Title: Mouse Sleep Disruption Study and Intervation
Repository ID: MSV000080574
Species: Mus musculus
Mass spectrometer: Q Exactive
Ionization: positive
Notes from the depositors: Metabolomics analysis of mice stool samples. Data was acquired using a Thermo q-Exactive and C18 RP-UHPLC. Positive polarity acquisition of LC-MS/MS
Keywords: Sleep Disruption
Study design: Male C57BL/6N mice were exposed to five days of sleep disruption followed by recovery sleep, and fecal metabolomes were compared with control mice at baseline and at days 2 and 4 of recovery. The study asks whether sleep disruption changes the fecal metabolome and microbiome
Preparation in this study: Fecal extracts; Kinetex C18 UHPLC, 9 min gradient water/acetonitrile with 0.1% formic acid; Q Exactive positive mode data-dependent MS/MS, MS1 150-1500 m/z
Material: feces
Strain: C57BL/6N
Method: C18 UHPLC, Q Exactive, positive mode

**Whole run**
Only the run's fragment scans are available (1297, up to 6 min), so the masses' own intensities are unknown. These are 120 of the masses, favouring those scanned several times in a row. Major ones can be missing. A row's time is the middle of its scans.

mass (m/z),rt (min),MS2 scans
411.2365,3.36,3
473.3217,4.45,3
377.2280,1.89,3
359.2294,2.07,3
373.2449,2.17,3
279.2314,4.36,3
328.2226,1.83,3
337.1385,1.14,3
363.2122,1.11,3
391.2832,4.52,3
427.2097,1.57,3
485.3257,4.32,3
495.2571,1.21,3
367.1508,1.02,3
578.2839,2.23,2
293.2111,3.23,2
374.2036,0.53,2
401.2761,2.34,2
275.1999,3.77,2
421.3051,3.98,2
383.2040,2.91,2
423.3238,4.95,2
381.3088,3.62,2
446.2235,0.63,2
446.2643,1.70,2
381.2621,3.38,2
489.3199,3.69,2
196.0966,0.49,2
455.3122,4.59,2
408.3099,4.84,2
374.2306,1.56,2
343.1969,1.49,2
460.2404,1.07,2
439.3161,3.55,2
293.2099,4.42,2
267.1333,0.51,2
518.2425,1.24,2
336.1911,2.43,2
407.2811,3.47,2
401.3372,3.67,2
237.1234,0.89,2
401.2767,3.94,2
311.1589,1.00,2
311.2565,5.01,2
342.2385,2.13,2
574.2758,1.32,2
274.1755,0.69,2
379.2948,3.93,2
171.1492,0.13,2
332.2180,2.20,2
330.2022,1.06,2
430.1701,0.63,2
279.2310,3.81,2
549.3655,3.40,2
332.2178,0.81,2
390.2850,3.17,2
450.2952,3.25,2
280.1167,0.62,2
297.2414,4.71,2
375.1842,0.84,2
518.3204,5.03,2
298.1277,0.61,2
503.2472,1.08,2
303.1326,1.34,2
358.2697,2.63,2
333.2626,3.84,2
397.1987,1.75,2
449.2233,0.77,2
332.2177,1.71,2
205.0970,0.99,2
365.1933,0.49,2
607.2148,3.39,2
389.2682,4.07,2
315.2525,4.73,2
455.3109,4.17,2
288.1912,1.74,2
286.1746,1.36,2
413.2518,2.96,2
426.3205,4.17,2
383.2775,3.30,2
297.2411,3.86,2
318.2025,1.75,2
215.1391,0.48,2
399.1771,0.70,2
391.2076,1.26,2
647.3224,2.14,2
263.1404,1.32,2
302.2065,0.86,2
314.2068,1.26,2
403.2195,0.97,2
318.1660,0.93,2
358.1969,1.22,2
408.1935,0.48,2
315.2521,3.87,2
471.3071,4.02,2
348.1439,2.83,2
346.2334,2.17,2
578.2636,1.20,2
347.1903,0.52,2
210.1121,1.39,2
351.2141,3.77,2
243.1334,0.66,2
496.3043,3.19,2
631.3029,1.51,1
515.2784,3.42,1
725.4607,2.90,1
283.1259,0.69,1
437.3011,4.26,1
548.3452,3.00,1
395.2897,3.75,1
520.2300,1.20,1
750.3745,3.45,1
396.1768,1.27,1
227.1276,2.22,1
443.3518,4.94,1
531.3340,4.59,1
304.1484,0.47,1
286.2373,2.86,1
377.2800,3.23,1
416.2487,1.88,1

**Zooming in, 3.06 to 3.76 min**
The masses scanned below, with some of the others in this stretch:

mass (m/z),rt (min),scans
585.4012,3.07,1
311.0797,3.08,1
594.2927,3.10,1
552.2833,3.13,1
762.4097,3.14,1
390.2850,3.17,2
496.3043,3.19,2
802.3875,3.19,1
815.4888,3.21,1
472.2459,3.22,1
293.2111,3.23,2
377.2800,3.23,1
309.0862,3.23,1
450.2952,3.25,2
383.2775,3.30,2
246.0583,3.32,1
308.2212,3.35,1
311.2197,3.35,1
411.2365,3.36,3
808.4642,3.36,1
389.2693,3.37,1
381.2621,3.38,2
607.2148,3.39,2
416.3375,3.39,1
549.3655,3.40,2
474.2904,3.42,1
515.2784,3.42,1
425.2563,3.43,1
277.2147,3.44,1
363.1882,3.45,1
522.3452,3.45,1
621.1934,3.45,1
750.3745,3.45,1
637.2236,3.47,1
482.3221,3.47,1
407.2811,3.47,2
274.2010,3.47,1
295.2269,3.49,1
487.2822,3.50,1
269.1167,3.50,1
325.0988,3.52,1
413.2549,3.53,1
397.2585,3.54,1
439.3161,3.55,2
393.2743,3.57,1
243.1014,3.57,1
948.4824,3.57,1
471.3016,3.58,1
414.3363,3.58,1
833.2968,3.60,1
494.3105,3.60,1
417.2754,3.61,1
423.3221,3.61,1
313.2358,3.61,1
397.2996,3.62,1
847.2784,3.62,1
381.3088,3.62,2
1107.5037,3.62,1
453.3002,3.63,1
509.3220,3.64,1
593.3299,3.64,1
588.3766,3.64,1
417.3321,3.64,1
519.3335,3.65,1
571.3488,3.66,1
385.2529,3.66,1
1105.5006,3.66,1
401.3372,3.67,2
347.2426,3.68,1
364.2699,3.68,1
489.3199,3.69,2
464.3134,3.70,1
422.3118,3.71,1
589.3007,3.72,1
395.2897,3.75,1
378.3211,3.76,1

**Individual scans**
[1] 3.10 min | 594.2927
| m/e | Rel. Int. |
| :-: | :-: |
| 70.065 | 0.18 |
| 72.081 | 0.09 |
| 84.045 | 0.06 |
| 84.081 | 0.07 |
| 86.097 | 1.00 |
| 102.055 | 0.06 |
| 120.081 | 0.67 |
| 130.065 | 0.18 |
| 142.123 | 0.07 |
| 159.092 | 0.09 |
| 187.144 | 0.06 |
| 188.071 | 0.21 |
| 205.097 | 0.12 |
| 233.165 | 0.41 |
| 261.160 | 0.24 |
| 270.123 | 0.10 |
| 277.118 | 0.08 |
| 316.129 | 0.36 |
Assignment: Ion C31H40N5O7+, likely [M+H]+ of C31H39N5O7; structure open. Likely class: Polypeptides.
Candidates for C31H39N5O7 [M+H]+, with the chance of each: 0.09 CC(C)CC(N)C(=O)NC(Cc1ccccc1)C(=O)NC(CCC(=O)O)C(=O)NC(Cc1c[nH]c2ccccc12)C(=O)O (in silico) | 0.06 CCC(C)C(N)C(=O)NC(Cc1ccccc1)C(=O)NC(CCC(=O)O)C(=O)NC(Cc1c[nH]c2ccccc12)C(=O)O (in silico) | 0.85 something else
Annotated peaks: 316.129 = C16H18N3O4+ | 277.118 = C14H17N2O4+ | 270.123 = C15H16N3O2+ | 261.160 = C15H21N2O2+ | 233.165 = C14H21N2O+ | 205.097 = C11H13N2O2+ | 188.071 = C11H10NO2+ | 187.144 = C9H19N2O2+ | 159.092 = C10H11N2+ | 142.123 = C8H16NO+ | 130.065 = C9H8N+ | 102.055 = C4H8NO2+ | 86.097 = C5H12N+ | 84.081 = C5H10N+ | 84.045 = C4H6NO+ | 72.081 = C4H10N+ | 70.065 = C4H8N+

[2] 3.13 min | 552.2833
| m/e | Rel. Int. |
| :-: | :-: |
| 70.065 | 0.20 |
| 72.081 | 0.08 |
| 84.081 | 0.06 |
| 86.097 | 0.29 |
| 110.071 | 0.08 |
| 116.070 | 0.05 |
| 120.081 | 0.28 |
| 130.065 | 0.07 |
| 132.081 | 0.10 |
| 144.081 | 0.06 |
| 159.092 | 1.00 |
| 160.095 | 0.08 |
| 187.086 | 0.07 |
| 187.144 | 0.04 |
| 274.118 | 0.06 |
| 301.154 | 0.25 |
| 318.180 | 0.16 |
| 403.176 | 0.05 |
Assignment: Ion C29H38N5O6+, likely [M+H]+ of C29H37N5O6; structure open.
Annotated peaks: 403.176 = C23H23N4O3+ (C6H15NO3 lost) | 318.180 = C17H24N3O3+ | 301.154 = C17H21N2O3+ | 274.118 = C14H16N3O3+ | 187.144 = C9H19N2O2+ | 187.086 = C11H11N2O+ | 159.092 = C10H11N2+ | 144.081 = C10H10N+ | 132.081 = C9H10N+ | 130.065 = C9H8N+ | 116.070 = C5H10NO2+ | 110.071 = C5H8N3+ | 86.097 = C5H12N+ | 84.081 = C5H10N+ | 72.081 = C4H10N+ | 70.065 = C4H8N+

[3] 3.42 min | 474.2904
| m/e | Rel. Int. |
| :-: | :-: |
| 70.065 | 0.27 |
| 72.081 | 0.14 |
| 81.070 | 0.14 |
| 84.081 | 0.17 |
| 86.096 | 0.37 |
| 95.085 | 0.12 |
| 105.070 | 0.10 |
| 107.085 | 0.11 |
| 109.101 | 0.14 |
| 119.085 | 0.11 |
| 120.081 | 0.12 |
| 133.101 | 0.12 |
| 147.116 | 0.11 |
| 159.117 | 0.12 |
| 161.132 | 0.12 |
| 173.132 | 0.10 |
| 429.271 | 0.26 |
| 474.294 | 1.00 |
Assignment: Best ion formula, uncertain: C24H41N3NaO5+. Another ion of the same compound would help confirm this.
Annotated peaks: 474.294 = C24H41N3NaO5+ (precursor) | 429.271 = C23H38N2NaO4+ (CH3NO lost) | 173.132 = C13H17+ | 161.132 = C12H17+ | 159.117 = C12H15+ | 147.116 = C11H15+ | 133.101 = C10H13+ | 119.085 = C9H11+ | 109.101 = C8H13+ | 107.085 = C8H11+ | 105.070 = C8H9+ | 95.085 = C7H11+ | 86.096 = C5H12N+ | 84.081 = C5H10N+ | 81.070 = C6H9+ | 72.081 = C4H10N+ | 70.065 = C4H8N+

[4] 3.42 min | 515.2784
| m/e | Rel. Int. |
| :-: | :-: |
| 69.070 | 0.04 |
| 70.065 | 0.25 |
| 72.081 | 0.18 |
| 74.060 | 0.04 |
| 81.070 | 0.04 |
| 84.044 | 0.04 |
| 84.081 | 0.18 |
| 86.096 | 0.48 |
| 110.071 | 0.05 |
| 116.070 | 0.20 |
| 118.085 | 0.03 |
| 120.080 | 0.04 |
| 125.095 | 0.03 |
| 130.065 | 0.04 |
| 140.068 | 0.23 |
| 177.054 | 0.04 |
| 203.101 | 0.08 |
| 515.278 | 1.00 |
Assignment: Low-mass fragments fit 130.065 C9H8N+, 118.085 C5H12NO2+, 116.070 C5H10NO2+, 110.071 C5H8N3+, 86.096 C5H12N+, 84.081 C5H10N+, 84.044 C4H6NO+, 81.070 C6H9+, 74.060 C3H8NO+, 72.081 C4H10N+, 70.065 C4H8N+, 69.070 C5H9+.

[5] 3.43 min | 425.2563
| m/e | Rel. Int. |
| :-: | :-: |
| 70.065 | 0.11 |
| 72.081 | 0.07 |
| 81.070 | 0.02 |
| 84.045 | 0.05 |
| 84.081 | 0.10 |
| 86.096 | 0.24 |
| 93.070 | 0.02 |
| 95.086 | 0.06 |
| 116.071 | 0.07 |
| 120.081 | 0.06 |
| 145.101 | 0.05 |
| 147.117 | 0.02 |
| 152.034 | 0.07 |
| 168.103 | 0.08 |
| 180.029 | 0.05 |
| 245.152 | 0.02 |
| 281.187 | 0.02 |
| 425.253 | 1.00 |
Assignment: Low-mass fragments fit 168.103 C9H14NO2+, 147.117 C11H15+, 145.101 C11H13+, 116.071 C5H10NO2+, 95.086 C7H11+, 93.070 C7H9+, 86.096 C5H12N+, 84.081 C5H10N+, 84.045 C4H6NO+, 81.070 C6H9+, 72.081 C4H10N+, 70.065 C4H8N+.

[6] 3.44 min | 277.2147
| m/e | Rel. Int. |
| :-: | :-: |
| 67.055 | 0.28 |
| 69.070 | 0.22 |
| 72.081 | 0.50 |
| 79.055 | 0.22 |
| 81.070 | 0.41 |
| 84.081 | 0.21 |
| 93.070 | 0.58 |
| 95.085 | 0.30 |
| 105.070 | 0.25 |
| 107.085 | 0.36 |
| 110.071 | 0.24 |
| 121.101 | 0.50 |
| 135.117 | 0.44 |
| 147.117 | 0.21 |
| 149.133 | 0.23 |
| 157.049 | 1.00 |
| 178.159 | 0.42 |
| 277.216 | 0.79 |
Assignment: Low-mass fragments fit 149.133 C11H17+, 147.117 C11H15+, 135.117 C10H15+, 121.101 C9H13+, 107.085 C8H11+, 105.070 C8H9+, 95.085 C7H11+, 93.070 C7H9+, 84.081 C5H10N+, 81.070 C6H9+, 79.055 C6H7+, 72.081 C4H10N+, 69.070 C5H9+, 67.055 C5H7+.

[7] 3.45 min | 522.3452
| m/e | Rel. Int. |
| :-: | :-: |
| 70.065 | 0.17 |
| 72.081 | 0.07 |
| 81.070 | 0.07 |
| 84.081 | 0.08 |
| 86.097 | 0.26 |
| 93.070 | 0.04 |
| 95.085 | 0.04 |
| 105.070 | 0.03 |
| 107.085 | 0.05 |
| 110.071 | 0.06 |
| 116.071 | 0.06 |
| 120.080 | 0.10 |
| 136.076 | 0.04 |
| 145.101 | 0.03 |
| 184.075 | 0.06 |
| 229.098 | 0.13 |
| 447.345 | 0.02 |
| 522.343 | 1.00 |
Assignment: Low-mass fragments fit 145.101 C11H13+, 116.071 C5H10NO2+, 107.085 C8H11+, 105.070 C8H9+, 95.085 C7H11+, 93.070 C7H9+, 86.097 C5H12N+, 84.081 C5H10N+, 81.070 C6H9+, 72.081 C4H10N+, 70.065 C4H8N+.

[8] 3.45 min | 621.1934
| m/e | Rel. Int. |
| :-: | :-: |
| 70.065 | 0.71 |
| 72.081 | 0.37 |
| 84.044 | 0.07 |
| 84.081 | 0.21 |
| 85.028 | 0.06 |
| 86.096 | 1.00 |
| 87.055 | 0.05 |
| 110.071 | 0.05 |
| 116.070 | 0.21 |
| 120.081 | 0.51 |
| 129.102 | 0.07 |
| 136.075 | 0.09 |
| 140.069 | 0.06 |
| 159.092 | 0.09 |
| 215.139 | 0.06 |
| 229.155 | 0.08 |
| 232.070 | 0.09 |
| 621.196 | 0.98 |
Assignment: Low-mass fragments fit 159.092 C10H11N2+, 116.070 C5H10NO2+, 87.055 C3H7N2O+, 86.096 C5H12N+, 85.028 C4H5O2+, 84.081 C5H10N+, 84.044 C4H6NO+, 72.081 C4H10N+, 70.065 C4H8N+.

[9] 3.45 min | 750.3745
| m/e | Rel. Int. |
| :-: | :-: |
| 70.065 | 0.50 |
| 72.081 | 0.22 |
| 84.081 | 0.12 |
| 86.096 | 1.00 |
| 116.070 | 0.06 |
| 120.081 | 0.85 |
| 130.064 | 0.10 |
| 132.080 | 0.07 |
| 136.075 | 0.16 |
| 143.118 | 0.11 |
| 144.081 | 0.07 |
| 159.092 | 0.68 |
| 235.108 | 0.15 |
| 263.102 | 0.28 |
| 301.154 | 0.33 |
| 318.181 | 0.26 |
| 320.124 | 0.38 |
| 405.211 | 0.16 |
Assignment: Ion C38H52N7O9+, likely [M+H]+ of C38H51N7O9; structure open.
Annotated peaks: 318.181 = C17H24N3O3+ | 301.154 = C17H21N2O3+ | 235.108 = C12H15N2O3+ | 159.092 = C10H11N2+ | 144.081 = C10H10N+ | 143.118 = C7H15N2O+ | 136.075 = C8H10NO+ | 132.080 = C9H10N+ | 130.064 = C9H8N+ | 116.070 = C5H10NO2+ | 86.096 = C5H12N+ | 84.081 = C5H10N+ | 72.081 = C4H10N+ | 70.065 = C4H8N+

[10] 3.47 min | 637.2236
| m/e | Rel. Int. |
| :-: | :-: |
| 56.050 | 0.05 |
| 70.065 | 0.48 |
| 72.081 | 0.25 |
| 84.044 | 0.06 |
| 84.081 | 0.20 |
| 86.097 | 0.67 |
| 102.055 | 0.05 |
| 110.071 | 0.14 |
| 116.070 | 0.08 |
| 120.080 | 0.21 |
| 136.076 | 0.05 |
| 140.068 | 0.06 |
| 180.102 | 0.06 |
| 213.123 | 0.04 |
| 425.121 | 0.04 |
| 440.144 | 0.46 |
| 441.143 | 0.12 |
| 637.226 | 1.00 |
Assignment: Low-mass fragments fit 116.070 C5H10NO2+, 102.055 C4H8NO2+, 86.097 C5H12N+, 84.081 C5H10N+, 84.044 C4H6NO+, 72.081 C4H10N+, 70.065 C4H8N+, 56.050 C3H6N+.

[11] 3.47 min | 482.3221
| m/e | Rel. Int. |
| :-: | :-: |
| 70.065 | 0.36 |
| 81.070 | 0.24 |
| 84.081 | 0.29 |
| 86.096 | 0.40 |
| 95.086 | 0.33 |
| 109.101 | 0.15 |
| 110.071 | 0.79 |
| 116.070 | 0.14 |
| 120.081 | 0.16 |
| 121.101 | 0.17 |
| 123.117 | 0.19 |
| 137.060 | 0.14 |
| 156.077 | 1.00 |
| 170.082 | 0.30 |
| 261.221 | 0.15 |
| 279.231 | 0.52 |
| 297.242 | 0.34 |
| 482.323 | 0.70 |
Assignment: Formula candidates: C25H44N3O6+, score 0.45. Low-mass fragments fit 170.082 C8H12NO3+, 123.117 C9H15+, 121.101 C9H13+, 116.070 C5H10NO2+, 109.101 C8H13+, 95.086 C7H11+, 86.096 C5H12N+, 84.081 C5H10N+, 81.070 C6H9+, 70.065 C4H8N+.

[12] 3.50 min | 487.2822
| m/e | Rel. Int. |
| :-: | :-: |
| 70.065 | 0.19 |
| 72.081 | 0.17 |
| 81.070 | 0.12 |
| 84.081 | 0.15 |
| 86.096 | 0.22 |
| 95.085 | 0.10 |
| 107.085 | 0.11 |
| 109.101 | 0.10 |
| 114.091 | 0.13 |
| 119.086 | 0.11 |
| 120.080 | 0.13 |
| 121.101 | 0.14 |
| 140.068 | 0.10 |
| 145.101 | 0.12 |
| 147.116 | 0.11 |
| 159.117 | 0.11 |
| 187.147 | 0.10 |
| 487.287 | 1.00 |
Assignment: Formula candidates: C24H43N2O6S+, score 0.17. Low-mass fragments fit 159.117 C12H15+, 147.116 C11H15+, 145.101 C11H13+, 121.101 C9H13+, 119.086 C9H11+, 109.101 C8H13+, 107.085 C8H11+, 95.085 C7H11+, 86.096 C5H12N+, 84.081 C5H10N+, 81.070 C6H9+, 72.081 C4H10N+, 70.065 C4H8N+.

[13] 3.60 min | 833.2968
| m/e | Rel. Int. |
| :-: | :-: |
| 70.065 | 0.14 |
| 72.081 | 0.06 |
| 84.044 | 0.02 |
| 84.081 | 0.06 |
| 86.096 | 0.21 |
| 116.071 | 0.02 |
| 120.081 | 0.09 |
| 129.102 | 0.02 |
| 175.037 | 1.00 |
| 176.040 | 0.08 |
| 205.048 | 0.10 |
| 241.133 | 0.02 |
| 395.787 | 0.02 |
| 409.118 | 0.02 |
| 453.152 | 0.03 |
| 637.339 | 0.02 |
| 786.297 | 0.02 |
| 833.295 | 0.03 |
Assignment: Low-mass fragments fit 86.096 C5H12N+, 84.081 C5H10N+, 72.081 C4H10N+, 70.065 C4H8N+.

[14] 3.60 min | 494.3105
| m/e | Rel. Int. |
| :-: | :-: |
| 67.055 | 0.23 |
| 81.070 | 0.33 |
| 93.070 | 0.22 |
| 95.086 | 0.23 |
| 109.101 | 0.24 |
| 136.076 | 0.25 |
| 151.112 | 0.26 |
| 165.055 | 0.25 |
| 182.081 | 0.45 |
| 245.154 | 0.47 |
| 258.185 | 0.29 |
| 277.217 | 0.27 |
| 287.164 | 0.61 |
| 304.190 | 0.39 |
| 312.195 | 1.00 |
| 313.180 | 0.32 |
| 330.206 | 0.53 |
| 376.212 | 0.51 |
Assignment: Ion C27H44NO7+, likely [M+H]+ of C27H43NO7; structure open.
Annotated peaks: 376.212 = C21H30NO5+ (C6H14O2 lost) | 330.206 = C20H28NO3+ (C7H16O4 lost) | 304.190 = C18H26NO3+ (C9H18O4 lost) | 287.164 = C18H23O3+ | 277.217 = C18H29O2+ | 258.185 = C17H24NO+ | 245.154 = C16H21O2+ | 182.081 = C9H12NO3+ | 165.055 = C9H9O3+ | 151.112 = C10H15O+ | 136.076 = C8H10NO+ | 109.101 = C8H13+ | 95.086 = C7H11+ | 93.070 = C7H9+ | 81.070 = C6H9+ | 67.055 = C5H7+

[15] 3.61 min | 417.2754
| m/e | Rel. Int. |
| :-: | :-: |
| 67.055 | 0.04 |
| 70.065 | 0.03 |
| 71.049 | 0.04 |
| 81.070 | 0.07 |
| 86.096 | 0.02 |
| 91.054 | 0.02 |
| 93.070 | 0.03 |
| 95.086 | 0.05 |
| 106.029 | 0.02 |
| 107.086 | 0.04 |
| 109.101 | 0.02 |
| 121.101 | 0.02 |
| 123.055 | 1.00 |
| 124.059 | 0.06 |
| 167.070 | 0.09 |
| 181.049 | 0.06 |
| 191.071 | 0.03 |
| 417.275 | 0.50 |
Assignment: Formula candidates: C24H37N2O4+, score 0.25. Low-mass fragments fit 95.086 C7H11+, 81.070 C6H9+.

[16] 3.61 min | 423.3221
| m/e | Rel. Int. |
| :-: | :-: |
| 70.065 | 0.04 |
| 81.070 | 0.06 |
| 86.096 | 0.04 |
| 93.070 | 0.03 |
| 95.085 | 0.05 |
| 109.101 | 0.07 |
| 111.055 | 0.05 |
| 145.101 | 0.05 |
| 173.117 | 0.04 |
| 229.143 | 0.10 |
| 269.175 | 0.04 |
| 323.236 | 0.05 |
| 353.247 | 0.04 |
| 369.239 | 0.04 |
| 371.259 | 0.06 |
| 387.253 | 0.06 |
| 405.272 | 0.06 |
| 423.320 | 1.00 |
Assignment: Low-mass fragments fit 145.101 C11H13+, 111.055 C5H7N2O+, 109.101 C8H13+, 95.085 C7H11+, 93.070 C7H9+, 86.096 C5H12N+, 81.070 C6H9+, 70.065 C4H8N+.

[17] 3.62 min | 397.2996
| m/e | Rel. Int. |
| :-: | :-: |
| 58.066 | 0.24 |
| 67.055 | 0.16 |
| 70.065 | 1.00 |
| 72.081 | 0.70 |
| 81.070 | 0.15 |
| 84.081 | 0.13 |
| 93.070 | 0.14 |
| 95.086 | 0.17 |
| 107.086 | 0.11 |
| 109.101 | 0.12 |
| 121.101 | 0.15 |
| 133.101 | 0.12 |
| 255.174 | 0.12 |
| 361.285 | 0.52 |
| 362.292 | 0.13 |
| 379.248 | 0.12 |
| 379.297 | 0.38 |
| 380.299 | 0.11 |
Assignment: Low-mass fragments fit 133.101 C10H13+, 121.101 C9H13+, 109.101 C8H13+, 107.086 C8H11+, 95.086 C7H11+, 93.070 C7H9+, 84.081 C5H10N+, 81.070 C6H9+, 72.081 C4H10N+, 70.065 C4H8N+, 67.055 C5H7+, 58.066 C3H8N+.

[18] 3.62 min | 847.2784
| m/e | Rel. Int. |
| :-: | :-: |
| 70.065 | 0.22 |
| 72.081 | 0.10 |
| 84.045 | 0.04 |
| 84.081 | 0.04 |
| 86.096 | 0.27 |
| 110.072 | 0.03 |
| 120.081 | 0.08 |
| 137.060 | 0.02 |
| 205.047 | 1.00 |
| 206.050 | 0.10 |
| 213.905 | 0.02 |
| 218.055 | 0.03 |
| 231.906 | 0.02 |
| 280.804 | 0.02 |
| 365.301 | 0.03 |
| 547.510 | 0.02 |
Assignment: Low-mass fragments fit 86.096 C5H12N+, 72.081 C4H10N+, 70.065 C4H8N+.

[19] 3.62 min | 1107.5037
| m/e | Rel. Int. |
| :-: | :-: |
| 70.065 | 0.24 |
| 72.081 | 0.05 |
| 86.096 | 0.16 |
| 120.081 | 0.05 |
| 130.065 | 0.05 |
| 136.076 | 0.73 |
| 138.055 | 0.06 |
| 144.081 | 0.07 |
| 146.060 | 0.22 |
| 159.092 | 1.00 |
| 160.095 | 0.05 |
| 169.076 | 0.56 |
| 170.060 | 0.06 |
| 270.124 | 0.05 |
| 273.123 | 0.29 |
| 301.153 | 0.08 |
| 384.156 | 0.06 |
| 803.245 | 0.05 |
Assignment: Ion C56H71N10O14+, likely [M+H]+ of C56H70N10O14; structure open.
Annotated peaks: 273.123 = C15H17N2O3+ | 270.124 = C15H16N3O2+ | 170.060 = C11H8NO+ | 169.076 = C11H9N2+ | 159.092 = C10H11N2+ | 146.060 = C9H8NO+ | 144.081 = C10H10N+ | 138.055 = C7H8NO2+ | 136.076 = C8H10NO+ | 130.065 = C9H8N+ | 86.096 = C5H12N+ | 72.081 = C4H10N+ | 70.065 = C4H8N+

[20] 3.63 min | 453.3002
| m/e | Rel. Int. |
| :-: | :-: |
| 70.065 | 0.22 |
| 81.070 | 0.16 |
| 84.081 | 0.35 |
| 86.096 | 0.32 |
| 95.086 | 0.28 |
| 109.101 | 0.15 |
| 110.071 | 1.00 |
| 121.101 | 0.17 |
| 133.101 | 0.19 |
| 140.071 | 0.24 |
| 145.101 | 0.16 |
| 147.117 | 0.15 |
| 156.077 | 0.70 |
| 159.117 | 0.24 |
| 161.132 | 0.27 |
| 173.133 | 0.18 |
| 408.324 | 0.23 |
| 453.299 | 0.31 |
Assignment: Low-mass fragments fit 173.133 C13H17+, 161.132 C12H17+, 159.117 C12H15+, 147.117 C11H15+, 145.101 C11H13+, 133.101 C10H13+, 121.101 C9H13+, 109.101 C8H13+, 95.086 C7H11+, 86.096 C5H12N+, 84.081 C5H10N+, 81.070 C6H9+, 70.065 C4H8N+.

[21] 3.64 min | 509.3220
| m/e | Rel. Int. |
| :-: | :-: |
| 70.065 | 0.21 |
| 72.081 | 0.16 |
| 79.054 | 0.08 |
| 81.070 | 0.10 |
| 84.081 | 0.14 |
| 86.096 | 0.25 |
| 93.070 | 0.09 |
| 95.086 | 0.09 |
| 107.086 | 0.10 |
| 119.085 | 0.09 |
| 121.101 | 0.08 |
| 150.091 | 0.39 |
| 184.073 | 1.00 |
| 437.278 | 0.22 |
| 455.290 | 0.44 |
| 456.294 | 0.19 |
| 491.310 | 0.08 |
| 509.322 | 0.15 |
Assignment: Formula candidates: C27H45N2O7+, score 0.60. The first would be C27H44N2O7 as [M+H]+. Under C27H45N2O7+: fragments: 491.310 C27H43N2O6+, 455.290 C27H39N2O4+, 437.278 C27H37N2O3+, 150.091 C9H12NO+, 121.101 C9H13+, 119.085 C9H11+, 107.086 C8H11+, 95.086 C7H11+, 93.070 C7H9+, 86.096 C5H12N+, 84.081 C5H10N+, 81.070 C6H9+, 79.054 C6H7+, 72.081 C4H10N+, 70.065 C4H8N+. Precursor loses 3 H2O to 455.290.

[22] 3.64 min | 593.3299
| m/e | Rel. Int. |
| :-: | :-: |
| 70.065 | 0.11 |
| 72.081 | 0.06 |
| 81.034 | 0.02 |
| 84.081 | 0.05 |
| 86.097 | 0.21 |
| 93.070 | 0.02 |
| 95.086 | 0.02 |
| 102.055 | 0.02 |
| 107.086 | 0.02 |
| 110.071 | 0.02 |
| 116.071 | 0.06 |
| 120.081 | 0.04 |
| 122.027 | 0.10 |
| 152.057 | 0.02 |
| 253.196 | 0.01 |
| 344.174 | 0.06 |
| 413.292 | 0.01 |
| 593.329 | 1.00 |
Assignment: Best ion formula, uncertain: C33H45N4O6+. A better scan would help confirm this.
Candidates for C33H44N4O6 [M+H]+, with the chance of each: 0.11 CCC1=C(C)C(Cc2[nH]c(C=C3N=C(CC4NC(=O)C(C)C4CC)C(C)=C3CCC(=O)O)c(CCC(=O)O)c2C)NC1=O (in silico) | 0.89 something else
Annotated peaks: 593.329 = C33H45N4O6+ (precursor) | 344.174 = C22H22N3O+ | 253.196 = C19H25+ | 116.071 = C5H10NO2+ | 110.071 = C5H8N3+ | 107.086 = C8H11+ | 102.055 = C4H8NO2+ | 95.086 = C7H11+ | 93.070 = C7H9+ | 86.097 = C5H12N+ | 84.081 = C5H10N+ | 81.034 = C5H5O+ | 72.081 = C4H10N+ | 70.065 = C4H8N+

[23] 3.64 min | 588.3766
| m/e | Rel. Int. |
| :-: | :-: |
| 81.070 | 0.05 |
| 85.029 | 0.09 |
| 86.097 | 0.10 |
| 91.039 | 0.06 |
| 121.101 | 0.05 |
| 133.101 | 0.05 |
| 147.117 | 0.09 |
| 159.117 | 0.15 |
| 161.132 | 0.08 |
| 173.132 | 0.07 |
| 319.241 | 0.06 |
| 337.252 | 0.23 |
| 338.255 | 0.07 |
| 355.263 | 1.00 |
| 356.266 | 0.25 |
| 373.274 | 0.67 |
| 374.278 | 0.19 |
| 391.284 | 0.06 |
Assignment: Ion C30H54NO10+, likely [M+NH4]+ of C30H50O10; structure open. Some main peaks are unassigned, so the spectrum may be mixed.

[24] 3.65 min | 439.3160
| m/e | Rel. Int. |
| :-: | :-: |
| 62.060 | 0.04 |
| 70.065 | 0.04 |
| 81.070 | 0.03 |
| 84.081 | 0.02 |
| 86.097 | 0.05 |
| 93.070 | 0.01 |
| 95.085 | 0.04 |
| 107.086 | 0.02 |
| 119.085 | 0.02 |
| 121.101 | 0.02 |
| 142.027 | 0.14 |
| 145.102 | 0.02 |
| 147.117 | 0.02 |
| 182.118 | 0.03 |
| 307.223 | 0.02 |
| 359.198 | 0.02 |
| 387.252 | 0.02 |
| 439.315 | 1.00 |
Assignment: Best ion formula, uncertain: C24H43N2O5+. Another ion of the same compound would help confirm this.
Annotated peaks: 439.315 = C24H43N2O5+ (precursor) | 307.223 = C14H31N2O5+ (C10H12 lost) | 182.118 = C10H16NO2+ | 147.117 = C11H15+ | 145.102 = C11H13+ | 142.027 = C6H6O4+• | 121.101 = C9H13+ | 119.085 = C9H11+ | 107.086 = C8H11+ | 95.085 = C7H11+ | 93.070 = C7H9+ | 86.097 = C5H12N+ | 84.081 = C5H10N+ | 81.070 = C6H9+ | 70.065 = C4H8N+ | 62.060 = C2H8NO+

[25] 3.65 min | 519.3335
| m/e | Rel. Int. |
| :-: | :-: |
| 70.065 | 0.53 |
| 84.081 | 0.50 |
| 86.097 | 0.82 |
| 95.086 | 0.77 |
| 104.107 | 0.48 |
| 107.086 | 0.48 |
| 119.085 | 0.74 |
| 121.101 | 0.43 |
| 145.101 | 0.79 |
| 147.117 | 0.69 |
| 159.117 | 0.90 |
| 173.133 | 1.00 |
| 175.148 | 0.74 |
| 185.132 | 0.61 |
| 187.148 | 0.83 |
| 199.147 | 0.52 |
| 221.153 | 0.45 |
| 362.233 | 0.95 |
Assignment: Low-mass fragments fit 173.133 C13H17+, 159.117 C12H15+, 147.117 C11H15+, 145.101 C11H13+, 121.101 C9H13+, 119.085 C9H11+, 107.086 C8H11+, 104.107 C5H14NO+, 95.086 C7H11+, 86.097 C5H12N+, 84.081 C5H10N+, 70.065 C4H8N+.

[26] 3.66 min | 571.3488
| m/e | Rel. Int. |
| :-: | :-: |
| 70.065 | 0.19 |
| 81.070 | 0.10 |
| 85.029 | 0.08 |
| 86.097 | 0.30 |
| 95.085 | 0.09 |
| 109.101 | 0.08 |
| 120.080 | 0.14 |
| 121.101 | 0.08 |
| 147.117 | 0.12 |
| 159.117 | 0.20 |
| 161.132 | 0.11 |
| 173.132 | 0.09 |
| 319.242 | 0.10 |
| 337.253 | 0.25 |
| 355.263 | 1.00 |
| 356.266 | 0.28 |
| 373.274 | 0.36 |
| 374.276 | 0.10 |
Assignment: Comes out with scan 23, and the two masses fit one molecule, C30H50O10, as [M+NH4]+ there and [M+H]+ here. Without that clue: Low-mass fragments fit 173.132 C13H17+, 161.132 C12H17+, 159.117 C12H15+, 147.117 C11H15+, 121.101 C9H13+, 109.101 C8H13+, 95.085 C7H11+, 86.097 C5H12N+, 85.029 C4H5O2+, 81.070 C6H9+, 70.065 C4H8N+.

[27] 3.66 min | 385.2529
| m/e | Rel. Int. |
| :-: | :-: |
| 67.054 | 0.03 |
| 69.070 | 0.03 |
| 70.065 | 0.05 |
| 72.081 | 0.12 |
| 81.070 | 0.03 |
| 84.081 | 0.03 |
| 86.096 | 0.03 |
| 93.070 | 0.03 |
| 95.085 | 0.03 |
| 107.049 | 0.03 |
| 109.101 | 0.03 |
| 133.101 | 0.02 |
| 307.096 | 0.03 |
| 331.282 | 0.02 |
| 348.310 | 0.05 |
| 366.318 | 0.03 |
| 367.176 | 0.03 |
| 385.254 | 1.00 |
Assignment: Low-mass fragments fit 133.101 C10H13+, 109.101 C8H13+, 95.085 C7H11+, 93.070 C7H9+, 86.096 C5H12N+, 84.081 C5H10N+, 81.070 C6H9+, 72.081 C4H10N+, 70.065 C4H8N+, 69.070 C5H9+, 67.054 C5H7+.

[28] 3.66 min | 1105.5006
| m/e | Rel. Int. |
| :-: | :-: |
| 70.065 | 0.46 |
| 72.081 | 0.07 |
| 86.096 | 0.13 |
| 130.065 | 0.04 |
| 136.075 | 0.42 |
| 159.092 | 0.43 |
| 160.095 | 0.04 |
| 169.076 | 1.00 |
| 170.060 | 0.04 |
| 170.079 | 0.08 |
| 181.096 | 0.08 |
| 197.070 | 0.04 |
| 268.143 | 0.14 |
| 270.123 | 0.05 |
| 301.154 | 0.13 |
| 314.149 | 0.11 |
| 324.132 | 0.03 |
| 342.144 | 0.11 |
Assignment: Best ion formula, uncertain: C55H69N12O13+. A better scan would help confirm this.
Annotated peaks: 301.154 = C17H21N2O3+ | 270.123 = C15H16N3O2+ | 181.096 = C9H13N2O2+ | 169.076 = C11H9N2+ | 159.092 = C10H11N2+ | 136.075 = C8H10NO+ | 130.065 = C9H8N+ | 86.096 = C5H12N+ | 72.081 = C4H10N+ | 70.065 = C4H8N+

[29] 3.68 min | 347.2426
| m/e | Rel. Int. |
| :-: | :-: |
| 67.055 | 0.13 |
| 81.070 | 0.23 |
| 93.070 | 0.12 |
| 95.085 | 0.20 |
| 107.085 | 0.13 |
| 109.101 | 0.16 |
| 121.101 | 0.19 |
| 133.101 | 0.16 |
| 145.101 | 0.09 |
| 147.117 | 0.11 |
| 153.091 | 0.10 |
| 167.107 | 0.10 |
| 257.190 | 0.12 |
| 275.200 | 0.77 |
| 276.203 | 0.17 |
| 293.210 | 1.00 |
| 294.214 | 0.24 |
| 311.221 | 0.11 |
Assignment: Ion C18H35O6+, likely [M+H]+ of C18H34O6; structure open.
Annotated peaks: 311.221 = C18H31O4+ (2 H2O lost) | 293.210 = C18H29O3+ (3 H2O lost) | 275.200 = C18H27O2+ | 257.190 = C18H25O+ | 167.107 = C10H15O2+ | 153.091 = C9H13O2+ | 147.117 = C11H15+ | 145.101 = C11H13+ | 133.101 = C10H13+ | 121.101 = C9H13+ | 109.101 = C8H13+ | 107.085 = C8H11+ | 95.085 = C7H11+ | 93.070 = C7H9+ | 81.070 = C6H9+

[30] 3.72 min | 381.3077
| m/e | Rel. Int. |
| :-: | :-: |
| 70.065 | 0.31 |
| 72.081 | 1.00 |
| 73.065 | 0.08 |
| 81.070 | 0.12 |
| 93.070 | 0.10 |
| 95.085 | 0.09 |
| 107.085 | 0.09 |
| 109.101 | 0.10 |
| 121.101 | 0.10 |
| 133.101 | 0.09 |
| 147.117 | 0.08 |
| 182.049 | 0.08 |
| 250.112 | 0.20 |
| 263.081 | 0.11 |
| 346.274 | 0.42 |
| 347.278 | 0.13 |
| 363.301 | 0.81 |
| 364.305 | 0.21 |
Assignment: Ion C22H41N2O3+, likely [M+H]+ of C22H40N2O3; structure open.
Candidates for C22H40N2O3 [M+H]+, with the chance of each: 0.10 CCCCCC(O)C=CC1CCC(=O)C1CCCCC(=O)NCCCCN (in silico) | 0.90 something else
Annotated peaks: 363.301 = C22H39N2O2+ (H2O lost) | 346.274 = C22H36NO2+ (H2O + NH3 lost) | 147.117 = C11H15+ | 133.101 = C10H13+ | 121.101 = C9H13+ | 109.101 = C8H13+ | 107.085 = C8H11+ | 95.085 = C7H11+ | 93.070 = C7H9+ | 81.070 = C6H9+ | 73.065 = C4H9O+ | 72.081 = C4H10N+ | 70.065 = C4H8N+

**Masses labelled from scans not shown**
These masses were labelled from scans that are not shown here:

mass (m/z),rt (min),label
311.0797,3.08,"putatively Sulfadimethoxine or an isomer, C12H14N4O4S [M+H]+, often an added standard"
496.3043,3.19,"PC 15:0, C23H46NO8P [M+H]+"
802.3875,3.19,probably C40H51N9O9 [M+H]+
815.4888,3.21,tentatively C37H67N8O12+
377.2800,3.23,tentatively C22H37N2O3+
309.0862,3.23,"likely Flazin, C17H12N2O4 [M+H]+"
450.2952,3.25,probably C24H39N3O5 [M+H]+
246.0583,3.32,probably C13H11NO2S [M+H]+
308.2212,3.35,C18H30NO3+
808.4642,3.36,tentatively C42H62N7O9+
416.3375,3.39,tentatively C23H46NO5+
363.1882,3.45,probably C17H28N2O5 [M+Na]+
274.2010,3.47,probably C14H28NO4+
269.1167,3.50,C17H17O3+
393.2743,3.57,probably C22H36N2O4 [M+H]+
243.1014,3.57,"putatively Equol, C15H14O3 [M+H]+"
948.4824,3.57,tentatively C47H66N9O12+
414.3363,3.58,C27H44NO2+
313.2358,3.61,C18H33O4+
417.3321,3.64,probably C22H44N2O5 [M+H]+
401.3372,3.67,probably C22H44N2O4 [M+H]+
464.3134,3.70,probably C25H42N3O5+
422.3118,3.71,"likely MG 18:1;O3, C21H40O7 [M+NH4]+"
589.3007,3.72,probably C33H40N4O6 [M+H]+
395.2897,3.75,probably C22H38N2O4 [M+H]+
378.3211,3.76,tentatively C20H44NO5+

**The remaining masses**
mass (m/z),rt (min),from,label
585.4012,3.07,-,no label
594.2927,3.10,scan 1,probably C31H39N5O7 [M+H]+
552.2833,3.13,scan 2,probably C29H37N5O6 [M+H]+
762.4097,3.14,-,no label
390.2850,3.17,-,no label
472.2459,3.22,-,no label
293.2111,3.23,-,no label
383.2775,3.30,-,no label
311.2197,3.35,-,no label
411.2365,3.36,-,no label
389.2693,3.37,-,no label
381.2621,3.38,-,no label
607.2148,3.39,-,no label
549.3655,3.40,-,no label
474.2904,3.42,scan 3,tentatively C24H41N3NaO5+
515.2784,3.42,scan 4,no label
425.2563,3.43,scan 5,no label
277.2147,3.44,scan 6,no label
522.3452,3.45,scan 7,no label
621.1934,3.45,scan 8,no label
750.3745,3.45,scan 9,probably C38H51N7O9 [M+H]+
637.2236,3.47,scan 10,no label
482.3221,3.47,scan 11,no label
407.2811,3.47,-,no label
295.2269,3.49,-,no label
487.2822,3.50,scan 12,no label
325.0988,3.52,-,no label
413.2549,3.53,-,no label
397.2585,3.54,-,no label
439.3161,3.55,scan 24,tentatively C24H43N2O5+
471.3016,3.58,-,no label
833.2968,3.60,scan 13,no label
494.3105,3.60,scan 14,probably C27H43NO7 [M+H]+
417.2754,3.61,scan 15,no label
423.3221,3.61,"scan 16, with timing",probably [M+Na]+ of the molecule that gives 401.3372 (C22H44N2O4)
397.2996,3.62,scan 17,no label
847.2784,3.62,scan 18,no label
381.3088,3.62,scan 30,probably C22H40N2O3 [M+H]+
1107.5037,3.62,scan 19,probably C56H70N10O14 [M+H]+
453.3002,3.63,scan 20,no label
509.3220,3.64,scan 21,no label
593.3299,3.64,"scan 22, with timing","tentatively C33H45N4O6+, though it may just be [M+Na]+ of the molecule that gives 588.3766 (C30H50O10)"
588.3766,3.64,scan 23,probably C30H50O10 [M+NH4]+ (the spectrum may be mixed)
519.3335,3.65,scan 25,no label
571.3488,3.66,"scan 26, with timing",probably [M+H]+ of the molecule that gives 588.3766 (C30H50O10)
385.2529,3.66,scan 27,no label
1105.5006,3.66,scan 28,tentatively C55H69N12O13+
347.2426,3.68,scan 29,probably C18H34O6 [M+H]+
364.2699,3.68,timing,probably [M+NH4]+ of the molecule that gives 347.2426 (C18H34O6)
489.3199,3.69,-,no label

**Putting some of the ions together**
- At 3.64 min, 2 masses probably come from one molecule, C30H50O10: 588.3766 [M+NH4]+ and 571.3488 [M+H]+.
- At 3.67 min, 2 masses probably come from one molecule, C22H44N2O4: 401.3372 [M+H]+ and 423.3221 [M+Na]+.
- At 3.68 min, 2 masses probably come from one molecule, C18H34O6: 347.2426 [M+H]+ and 364.2699 [M+NH4]+.